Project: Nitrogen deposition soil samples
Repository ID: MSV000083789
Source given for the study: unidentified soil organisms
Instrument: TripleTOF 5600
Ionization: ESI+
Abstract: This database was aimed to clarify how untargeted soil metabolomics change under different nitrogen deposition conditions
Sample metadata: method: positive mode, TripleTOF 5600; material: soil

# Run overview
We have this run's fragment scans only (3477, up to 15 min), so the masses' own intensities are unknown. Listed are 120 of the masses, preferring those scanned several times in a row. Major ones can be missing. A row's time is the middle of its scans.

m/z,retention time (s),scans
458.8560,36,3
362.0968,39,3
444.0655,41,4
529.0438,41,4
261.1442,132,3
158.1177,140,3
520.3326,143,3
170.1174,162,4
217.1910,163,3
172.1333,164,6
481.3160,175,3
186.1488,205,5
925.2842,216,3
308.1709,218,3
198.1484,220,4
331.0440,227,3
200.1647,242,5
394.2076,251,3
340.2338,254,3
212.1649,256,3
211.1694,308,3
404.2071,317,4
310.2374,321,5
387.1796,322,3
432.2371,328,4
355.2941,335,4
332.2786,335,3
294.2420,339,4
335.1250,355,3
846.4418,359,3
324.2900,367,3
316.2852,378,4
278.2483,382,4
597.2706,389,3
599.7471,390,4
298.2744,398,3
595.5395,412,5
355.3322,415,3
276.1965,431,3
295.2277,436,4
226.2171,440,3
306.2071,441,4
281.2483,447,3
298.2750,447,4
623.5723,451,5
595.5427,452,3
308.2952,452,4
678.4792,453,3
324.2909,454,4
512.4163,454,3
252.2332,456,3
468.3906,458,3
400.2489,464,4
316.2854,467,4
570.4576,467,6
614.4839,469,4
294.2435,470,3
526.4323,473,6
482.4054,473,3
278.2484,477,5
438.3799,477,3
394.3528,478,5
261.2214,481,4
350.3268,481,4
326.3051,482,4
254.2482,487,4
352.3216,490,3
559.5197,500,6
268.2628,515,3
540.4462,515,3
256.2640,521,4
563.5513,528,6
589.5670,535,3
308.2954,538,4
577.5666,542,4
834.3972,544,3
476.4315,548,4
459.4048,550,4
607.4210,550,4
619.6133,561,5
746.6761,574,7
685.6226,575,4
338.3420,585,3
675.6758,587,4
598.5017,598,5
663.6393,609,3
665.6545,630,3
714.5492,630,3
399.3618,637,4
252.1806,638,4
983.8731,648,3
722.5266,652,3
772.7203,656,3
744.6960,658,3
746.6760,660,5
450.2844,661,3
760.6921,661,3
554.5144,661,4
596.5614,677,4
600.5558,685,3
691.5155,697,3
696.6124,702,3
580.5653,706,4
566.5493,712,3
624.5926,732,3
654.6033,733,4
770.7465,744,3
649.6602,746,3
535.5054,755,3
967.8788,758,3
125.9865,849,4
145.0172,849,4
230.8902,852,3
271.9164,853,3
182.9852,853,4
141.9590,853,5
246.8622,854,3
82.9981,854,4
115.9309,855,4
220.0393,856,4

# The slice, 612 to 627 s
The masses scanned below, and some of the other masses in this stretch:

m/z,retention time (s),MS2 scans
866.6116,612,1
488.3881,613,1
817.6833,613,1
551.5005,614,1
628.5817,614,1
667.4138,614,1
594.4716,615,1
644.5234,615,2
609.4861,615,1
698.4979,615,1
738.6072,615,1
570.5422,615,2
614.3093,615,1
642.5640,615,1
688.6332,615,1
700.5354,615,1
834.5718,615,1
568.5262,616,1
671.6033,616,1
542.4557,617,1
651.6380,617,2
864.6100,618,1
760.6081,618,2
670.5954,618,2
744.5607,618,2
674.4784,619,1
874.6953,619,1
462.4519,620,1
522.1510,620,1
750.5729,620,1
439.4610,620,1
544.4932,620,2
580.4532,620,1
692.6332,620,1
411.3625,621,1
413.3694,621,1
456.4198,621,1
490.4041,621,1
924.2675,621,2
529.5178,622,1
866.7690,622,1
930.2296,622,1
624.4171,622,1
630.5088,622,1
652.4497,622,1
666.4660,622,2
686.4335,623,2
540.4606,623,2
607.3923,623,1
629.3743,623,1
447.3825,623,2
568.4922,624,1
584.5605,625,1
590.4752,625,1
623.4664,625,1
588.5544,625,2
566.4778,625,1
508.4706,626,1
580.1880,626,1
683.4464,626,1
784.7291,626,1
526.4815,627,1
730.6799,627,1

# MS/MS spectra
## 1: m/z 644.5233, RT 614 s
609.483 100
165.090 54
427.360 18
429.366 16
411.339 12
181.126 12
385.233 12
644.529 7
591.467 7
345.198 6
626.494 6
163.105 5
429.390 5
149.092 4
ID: Ion C40H70NO5+, likely [M+NH4]+ of C40H66O5; structure open. (p = 0.83). Likely class: Prenol lipids.
Fragment ions:
165.090 = C10H13O2+
427.360 = C29H47O2+
609.483 = C40H65O4+
644.529 = C40H70NO5+ precursor

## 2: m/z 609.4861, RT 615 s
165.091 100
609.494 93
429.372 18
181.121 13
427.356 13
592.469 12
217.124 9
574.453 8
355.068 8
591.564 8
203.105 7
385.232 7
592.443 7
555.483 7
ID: Comes out with scan 1, and the two masses fit one molecule, C40H66O5, as [M+NH4]+ there and [M+H-H2O]+ here. From this scan alone: Formula candidates: C35H65N2O6+, score 0.18.

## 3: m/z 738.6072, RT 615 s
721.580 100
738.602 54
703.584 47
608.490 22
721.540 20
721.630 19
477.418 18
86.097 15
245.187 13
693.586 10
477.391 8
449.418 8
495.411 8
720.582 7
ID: Mass differences fit NH3 to 721.580, CH3NO to 693.586. Fragments with one fitting formula: 86.097 C5H12N+. Commonly read as 86.097 (leucine or isoleucine immonium), though other structures fit.

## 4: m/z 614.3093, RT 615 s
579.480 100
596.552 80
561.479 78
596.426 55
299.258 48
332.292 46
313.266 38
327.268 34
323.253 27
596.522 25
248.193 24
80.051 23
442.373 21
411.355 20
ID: Fragments with one fitting formula: 80.051 C5H6N+.

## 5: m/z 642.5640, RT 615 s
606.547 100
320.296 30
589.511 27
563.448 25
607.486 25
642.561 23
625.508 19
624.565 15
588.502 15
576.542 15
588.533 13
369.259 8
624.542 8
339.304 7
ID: Best ion formula, uncertain: C38H76NO6+. (p = 0.57).
Fragment ions:
320.296 = C21H38NO+
339.304 = C25H39+
588.533 = C38H70NO3+
606.547 = C38H72NO4+
642.561 = C38H76NO6+ precursor

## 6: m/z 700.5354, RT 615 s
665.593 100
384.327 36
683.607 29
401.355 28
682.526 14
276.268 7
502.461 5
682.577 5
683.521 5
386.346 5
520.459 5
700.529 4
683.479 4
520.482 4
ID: Best ion formula, uncertain: C39H74NO9+. Much of the strong signal is not assigned to this ion.

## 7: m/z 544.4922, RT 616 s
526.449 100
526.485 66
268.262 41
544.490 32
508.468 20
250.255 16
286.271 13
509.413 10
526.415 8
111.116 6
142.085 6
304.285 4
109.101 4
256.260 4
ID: Ion C32H66NO5+, likely [M+H]+ of C32H65NO5; structure open. (p = 0.81).
Fragment ions:
109.101 = C8H13+
111.116 = C8H15+
250.255 = C17H32N+
268.262 = C17H34NO+
304.285 = C17H38NO3+
508.468 = C32H62NO3+
526.485 = C32H64NO4+
544.490 = C32H66NO5+ precursor

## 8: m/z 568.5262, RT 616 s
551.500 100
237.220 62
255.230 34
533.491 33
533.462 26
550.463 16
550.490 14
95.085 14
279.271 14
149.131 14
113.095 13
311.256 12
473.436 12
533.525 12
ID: Best ion formula, uncertain: C35H70NO4+. This scan alone may not settle the call. (p = 0.86).
Ranked candidates for C35H66O4 [M+NH4]+:
8-[(Z)-nonadec-9-enoyl]oxyhexadecanoic acid, CCCCCCCCCC=CCCCCCCCC(=O)OC(CCCCCCCC)CCCCCCC(=O)O: 4%
8-[(Z)-heptadec-10-enoyl]oxyoctadecanoic acid, CCCCCCC=CCCCCCCCCC(=O)OC(CCCCCCCCCC)CCCCCCC(=O)O: 4%
2-[(Z)-pentadec-10-enoyl]oxyicosanoic acid, CCCCC=CCCCCCCCCC(=O)OC(CCCCCCCCCCCCCCCCCC)C(=O)O: 3%
2-[(Z)-heptadec-10-enoyl]oxyoctadecanoic acid, CCCCCCC=CCCCCCCCCC(=O)OC(CCCCCCCCCCCCCCCC)C(=O)O: 3%
5-[(Z)-heptadec-10-enoyl]oxyoctadecanoic acid, CCCCCCC=CCCCCCCCCC(=O)OC(CCCCCCCCCCCCC)CCCC(=O)O: 3%
something else: 83%
Fragment ions:
95.085 = C7H11+
113.095 = C7H13O+
237.220 = C16H29O+
255.230 = C16H31O2+
311.256 = C19H35O3+
473.436 = C32H57O2+
533.491 = C35H65O3+
551.500 = C35H67O4+

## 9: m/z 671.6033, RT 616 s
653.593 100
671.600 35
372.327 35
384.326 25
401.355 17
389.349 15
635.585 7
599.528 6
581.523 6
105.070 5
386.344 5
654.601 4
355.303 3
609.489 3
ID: Best ion formula, uncertain: C40H80NO6+. What was isolated is the M+1 isotope of that ion. (p = 0.60)

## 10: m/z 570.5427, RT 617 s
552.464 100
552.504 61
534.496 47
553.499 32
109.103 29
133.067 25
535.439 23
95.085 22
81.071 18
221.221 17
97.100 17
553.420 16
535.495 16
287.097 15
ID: Fragments with one fitting formula: 97.100 C7H13+, 81.071 C6H9+.

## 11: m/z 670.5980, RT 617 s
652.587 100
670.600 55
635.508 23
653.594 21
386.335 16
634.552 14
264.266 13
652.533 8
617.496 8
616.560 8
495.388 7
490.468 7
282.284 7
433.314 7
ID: Ion C40H80NO6+, likely [M+H]+ of C40H79NO6; structure open. (p = 0.72).
Fragment ions:
652.587 = C40H78NO5+
670.600 = C40H80NO6+ precursor

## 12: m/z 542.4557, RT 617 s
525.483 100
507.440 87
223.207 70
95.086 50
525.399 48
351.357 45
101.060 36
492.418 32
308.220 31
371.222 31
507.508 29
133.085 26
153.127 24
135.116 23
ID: Fragments with one fitting formula: 95.086 C7H11+.

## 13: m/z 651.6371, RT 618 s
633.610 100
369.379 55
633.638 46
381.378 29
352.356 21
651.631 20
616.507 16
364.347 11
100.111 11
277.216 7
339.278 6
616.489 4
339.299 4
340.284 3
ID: Composition C41H83N2O3+; not identified further. This scan alone may not settle the call.

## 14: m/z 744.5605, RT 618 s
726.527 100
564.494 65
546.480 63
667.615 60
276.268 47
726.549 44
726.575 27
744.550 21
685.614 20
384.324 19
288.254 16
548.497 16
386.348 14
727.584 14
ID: Likely the lipid HexCer 35:2;O4 (C41H77NO10, [M+H]+). (p = 0.74).
Fragment ions:
276.268 = C19H34N+
288.254 = C16H34NO3+
564.494 = C35H66NO4+
726.549 = C41H76NO9+

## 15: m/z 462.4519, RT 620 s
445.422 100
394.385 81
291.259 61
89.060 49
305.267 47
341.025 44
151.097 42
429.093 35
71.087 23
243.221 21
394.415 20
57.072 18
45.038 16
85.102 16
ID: Fragments with one fitting formula: 89.060 C4H9O2+, 85.102 C6H13+, 71.087 C5H11+. Commonly read as 89.060 (polyethylene glycol unit), though other structures fit.

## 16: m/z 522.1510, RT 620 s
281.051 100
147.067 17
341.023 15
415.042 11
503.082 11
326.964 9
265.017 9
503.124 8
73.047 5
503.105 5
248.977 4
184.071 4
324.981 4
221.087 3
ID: Likely siloxane background ion. (p = 0.95)

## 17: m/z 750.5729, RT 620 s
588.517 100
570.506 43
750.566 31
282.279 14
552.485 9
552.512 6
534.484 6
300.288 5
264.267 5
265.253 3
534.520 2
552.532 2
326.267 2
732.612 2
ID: Tentatively the lipid HexCer 34:0;O5 (C40H79NO11, [M+H]+). (p = 0.80).
Fragment ions:
264.267 = C18H34N+
282.279 = C18H36NO+
300.288 = C18H38NO2+
552.512 = C38H66NO+
570.506 = C34H68NO5+
588.517 = C34H70NO6+
750.566 = C40H80NO11+ precursor

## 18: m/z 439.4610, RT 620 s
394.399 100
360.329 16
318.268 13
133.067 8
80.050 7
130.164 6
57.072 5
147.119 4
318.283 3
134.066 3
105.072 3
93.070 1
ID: Best ion formula, uncertain: C28H59N2O+. This scan alone may not settle the call. Much of the strong signal is not assigned to this ion.

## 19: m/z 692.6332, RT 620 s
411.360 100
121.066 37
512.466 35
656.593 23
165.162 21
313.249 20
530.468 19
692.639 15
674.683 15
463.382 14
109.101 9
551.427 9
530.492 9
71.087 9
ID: Fragments with one fitting formula: 71.087 C5H11+.

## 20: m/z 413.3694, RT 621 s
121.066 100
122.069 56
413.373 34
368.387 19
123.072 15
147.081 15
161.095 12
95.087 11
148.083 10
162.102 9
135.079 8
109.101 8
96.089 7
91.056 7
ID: Best ion formula, uncertain: C29H47O+. What was isolated is the M+2 isotope of that ion. (p = 0.81)

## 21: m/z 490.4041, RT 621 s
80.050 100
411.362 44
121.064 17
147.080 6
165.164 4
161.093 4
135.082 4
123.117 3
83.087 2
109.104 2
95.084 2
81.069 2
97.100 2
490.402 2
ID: Best ion formula, uncertain: C34H52NO+. (p = 0.77).
Fragment ions:
80.050 = C5H6N+
121.064 = C8H9O+
147.080 = C10H11O+
411.362 = C29H47O+
490.402 = C34H52NO+ precursor

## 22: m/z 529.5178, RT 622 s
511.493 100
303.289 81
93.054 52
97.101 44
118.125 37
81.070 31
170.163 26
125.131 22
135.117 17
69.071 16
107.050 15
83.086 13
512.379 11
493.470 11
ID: Fragments with one fitting formula: 97.101 C7H13+, 93.054 C3H9O3+, 83.086 C6H11+, 69.071 C5H9+.

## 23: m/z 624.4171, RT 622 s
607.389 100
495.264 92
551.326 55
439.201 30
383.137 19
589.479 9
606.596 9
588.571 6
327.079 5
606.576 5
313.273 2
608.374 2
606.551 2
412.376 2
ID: Best ion formula, uncertain: C38H59NO4P+. This ion alone may not settle the call. (p = 0.86).
Fragment ions:
383.137 = C22H24O4P+
439.201 = C26H32O4P+
495.264 = C30H40O4P+
551.326 = C34H48O4P+
607.389 = C38H56O4P+

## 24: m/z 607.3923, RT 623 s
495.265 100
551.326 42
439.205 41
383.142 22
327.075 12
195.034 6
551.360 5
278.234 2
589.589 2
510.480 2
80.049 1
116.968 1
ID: Ion C38H56O4P+, likely [M+H]+ of C38H55O4P; structure open. (p = 0.86).
Ranked candidates for C38H55O4P [M+H]+:
CC(C)(C)c1ccc(OP(=O)(Oc2ccc(C(C)(C)C)cc2C(C)(C)C)Oc2ccc(C(C)(C)C)cc2C(C)(C)C)cc1 (in silico): 16%
(2-tert-butylphenyl) bis(2,4-ditert-butylphenyl) phosphate, CC(C)(C)c1ccc(OP(=O)(Oc2ccccc2C(C)(C)C)Oc2ccc(C(C)(C)C)cc2C(C)(C)C)c(C(C)(C)C)c1: 4%
something else: 80%
Fragment ions:
327.075 = C18H16O4P+
383.142 = C22H24O4P+
439.205 = C26H32O4P+
495.265 = C30H40O4P+
551.326 = C34H48O4P+
551.360 = C35H52O3P+

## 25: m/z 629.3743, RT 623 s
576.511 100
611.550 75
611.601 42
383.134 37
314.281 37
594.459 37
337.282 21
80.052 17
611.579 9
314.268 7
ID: Comes out with scan 24, and together they fit one molecule, C38H55O4P, as [M+H]+ there and [M+Na]+ here. The ion is then C38H55NaO4P+.

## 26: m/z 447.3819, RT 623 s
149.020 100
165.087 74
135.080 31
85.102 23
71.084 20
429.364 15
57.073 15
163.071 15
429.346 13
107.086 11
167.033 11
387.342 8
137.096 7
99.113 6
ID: Best ion formula, uncertain: C29H51O3+. This scan alone may not settle the call. Much of the strong signal is not assigned to this ion.

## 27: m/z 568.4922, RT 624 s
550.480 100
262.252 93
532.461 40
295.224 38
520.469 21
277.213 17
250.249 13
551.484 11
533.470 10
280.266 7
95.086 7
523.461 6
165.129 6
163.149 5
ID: Tentatively the lipid Cer 34:2;O4 (C34H65NO5, [M+H]+). (p = 0.93).
Fragment ions:
95.086 = C7H11+
163.149 = C12H19+
165.129 = C11H17O+
262.252 = C18H32N+
280.266 = C18H34NO+
520.469 = C33H62NO3+
550.480 = C34H64NO4+

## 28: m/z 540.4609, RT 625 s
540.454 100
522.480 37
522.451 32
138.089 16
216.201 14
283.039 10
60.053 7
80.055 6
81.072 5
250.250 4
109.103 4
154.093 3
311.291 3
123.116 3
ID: Mass differences fit H2O to 522.451. Fragments with one fitting formula: 109.103 C8H13+.

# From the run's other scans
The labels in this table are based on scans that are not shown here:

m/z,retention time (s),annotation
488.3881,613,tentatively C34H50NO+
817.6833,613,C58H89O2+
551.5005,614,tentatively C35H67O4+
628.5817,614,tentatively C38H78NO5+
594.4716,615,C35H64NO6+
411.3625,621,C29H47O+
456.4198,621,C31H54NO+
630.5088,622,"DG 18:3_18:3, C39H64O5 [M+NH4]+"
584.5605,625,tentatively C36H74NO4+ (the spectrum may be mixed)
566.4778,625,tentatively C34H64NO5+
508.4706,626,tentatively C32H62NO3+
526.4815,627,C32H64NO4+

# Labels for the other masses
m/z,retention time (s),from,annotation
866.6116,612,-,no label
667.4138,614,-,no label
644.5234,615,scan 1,probably C40H66O5 [M+NH4]+
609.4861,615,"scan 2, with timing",probably [M+H-H2O]+ of the molecule that gives 644.5234 (C40H66O5)
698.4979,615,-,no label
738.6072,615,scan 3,no label
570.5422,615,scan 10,no label
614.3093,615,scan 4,no label
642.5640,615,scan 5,tentatively C38H76NO6+
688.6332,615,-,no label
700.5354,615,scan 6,tentatively C39H74NO9+ (the spectrum may be mixed)
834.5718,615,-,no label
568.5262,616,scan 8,tentatively C35H70NO4+
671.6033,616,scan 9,perhaps an isotope peak of C40H80NO6+
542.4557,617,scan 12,no label
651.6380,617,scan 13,probably C41H83N2O3+
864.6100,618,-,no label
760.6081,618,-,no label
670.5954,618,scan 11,probably C40H79NO6 [M+H]+
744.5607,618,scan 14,"likely HexCer 35:2;O4, C41H77NO10 [M+H]+"
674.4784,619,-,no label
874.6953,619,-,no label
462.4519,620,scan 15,no label
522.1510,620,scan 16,probably a siloxane background ion
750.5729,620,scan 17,"tentatively HexCer 34:0;O5, C40H79NO11 [M+H]+"
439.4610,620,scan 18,tentatively C28H59N2O+ (the spectrum may be mixed)
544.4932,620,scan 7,probably C32H65NO5 [M+H]+
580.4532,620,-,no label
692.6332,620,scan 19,no label
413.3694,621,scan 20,perhaps an isotope peak of C29H47O+
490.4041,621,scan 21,tentatively C34H52NO+
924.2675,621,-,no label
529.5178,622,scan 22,no label
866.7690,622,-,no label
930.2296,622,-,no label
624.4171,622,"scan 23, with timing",probably [M+NH4]+ of the molecule that gives 607.3923 (C38H55O4P)
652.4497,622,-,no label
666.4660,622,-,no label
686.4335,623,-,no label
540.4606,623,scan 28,no label
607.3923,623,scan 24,probably C38H55O4P [M+H]+
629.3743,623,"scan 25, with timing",probably [M+Na]+ of the molecule that gives 607.3923 (C38H55O4P)
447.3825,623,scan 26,tentatively C29H51O3+ (the spectrum may be mixed)
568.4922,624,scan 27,"tentatively Cer 34:2;O4, C34H65NO5 [M+H]+"
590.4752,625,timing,probably [M+Na]+ of the molecule that gives 568.4922 (tentatively Cer 34:2;O4)
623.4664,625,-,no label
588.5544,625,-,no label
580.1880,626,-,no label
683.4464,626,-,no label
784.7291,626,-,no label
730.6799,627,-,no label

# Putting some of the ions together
- At 615 s, 2 masses probably come from one molecule, C40H66O5: 644.5234 [M+NH4]+ and 609.4861 [M+H-H2O]+.
- At 623 s, 3 masses probably come from one molecule, C38H55O4P: 607.3923 [M+H]+, 629.3743 [M+Na]+ and 624.4171 [M+NH4]+.
- At 624 s, 2 masses probably come from one molecule, tentatively Cer 34:2;O4 (C34H65NO5): 568.4922 [M+H]+ and 590.4752 [M+Na]+.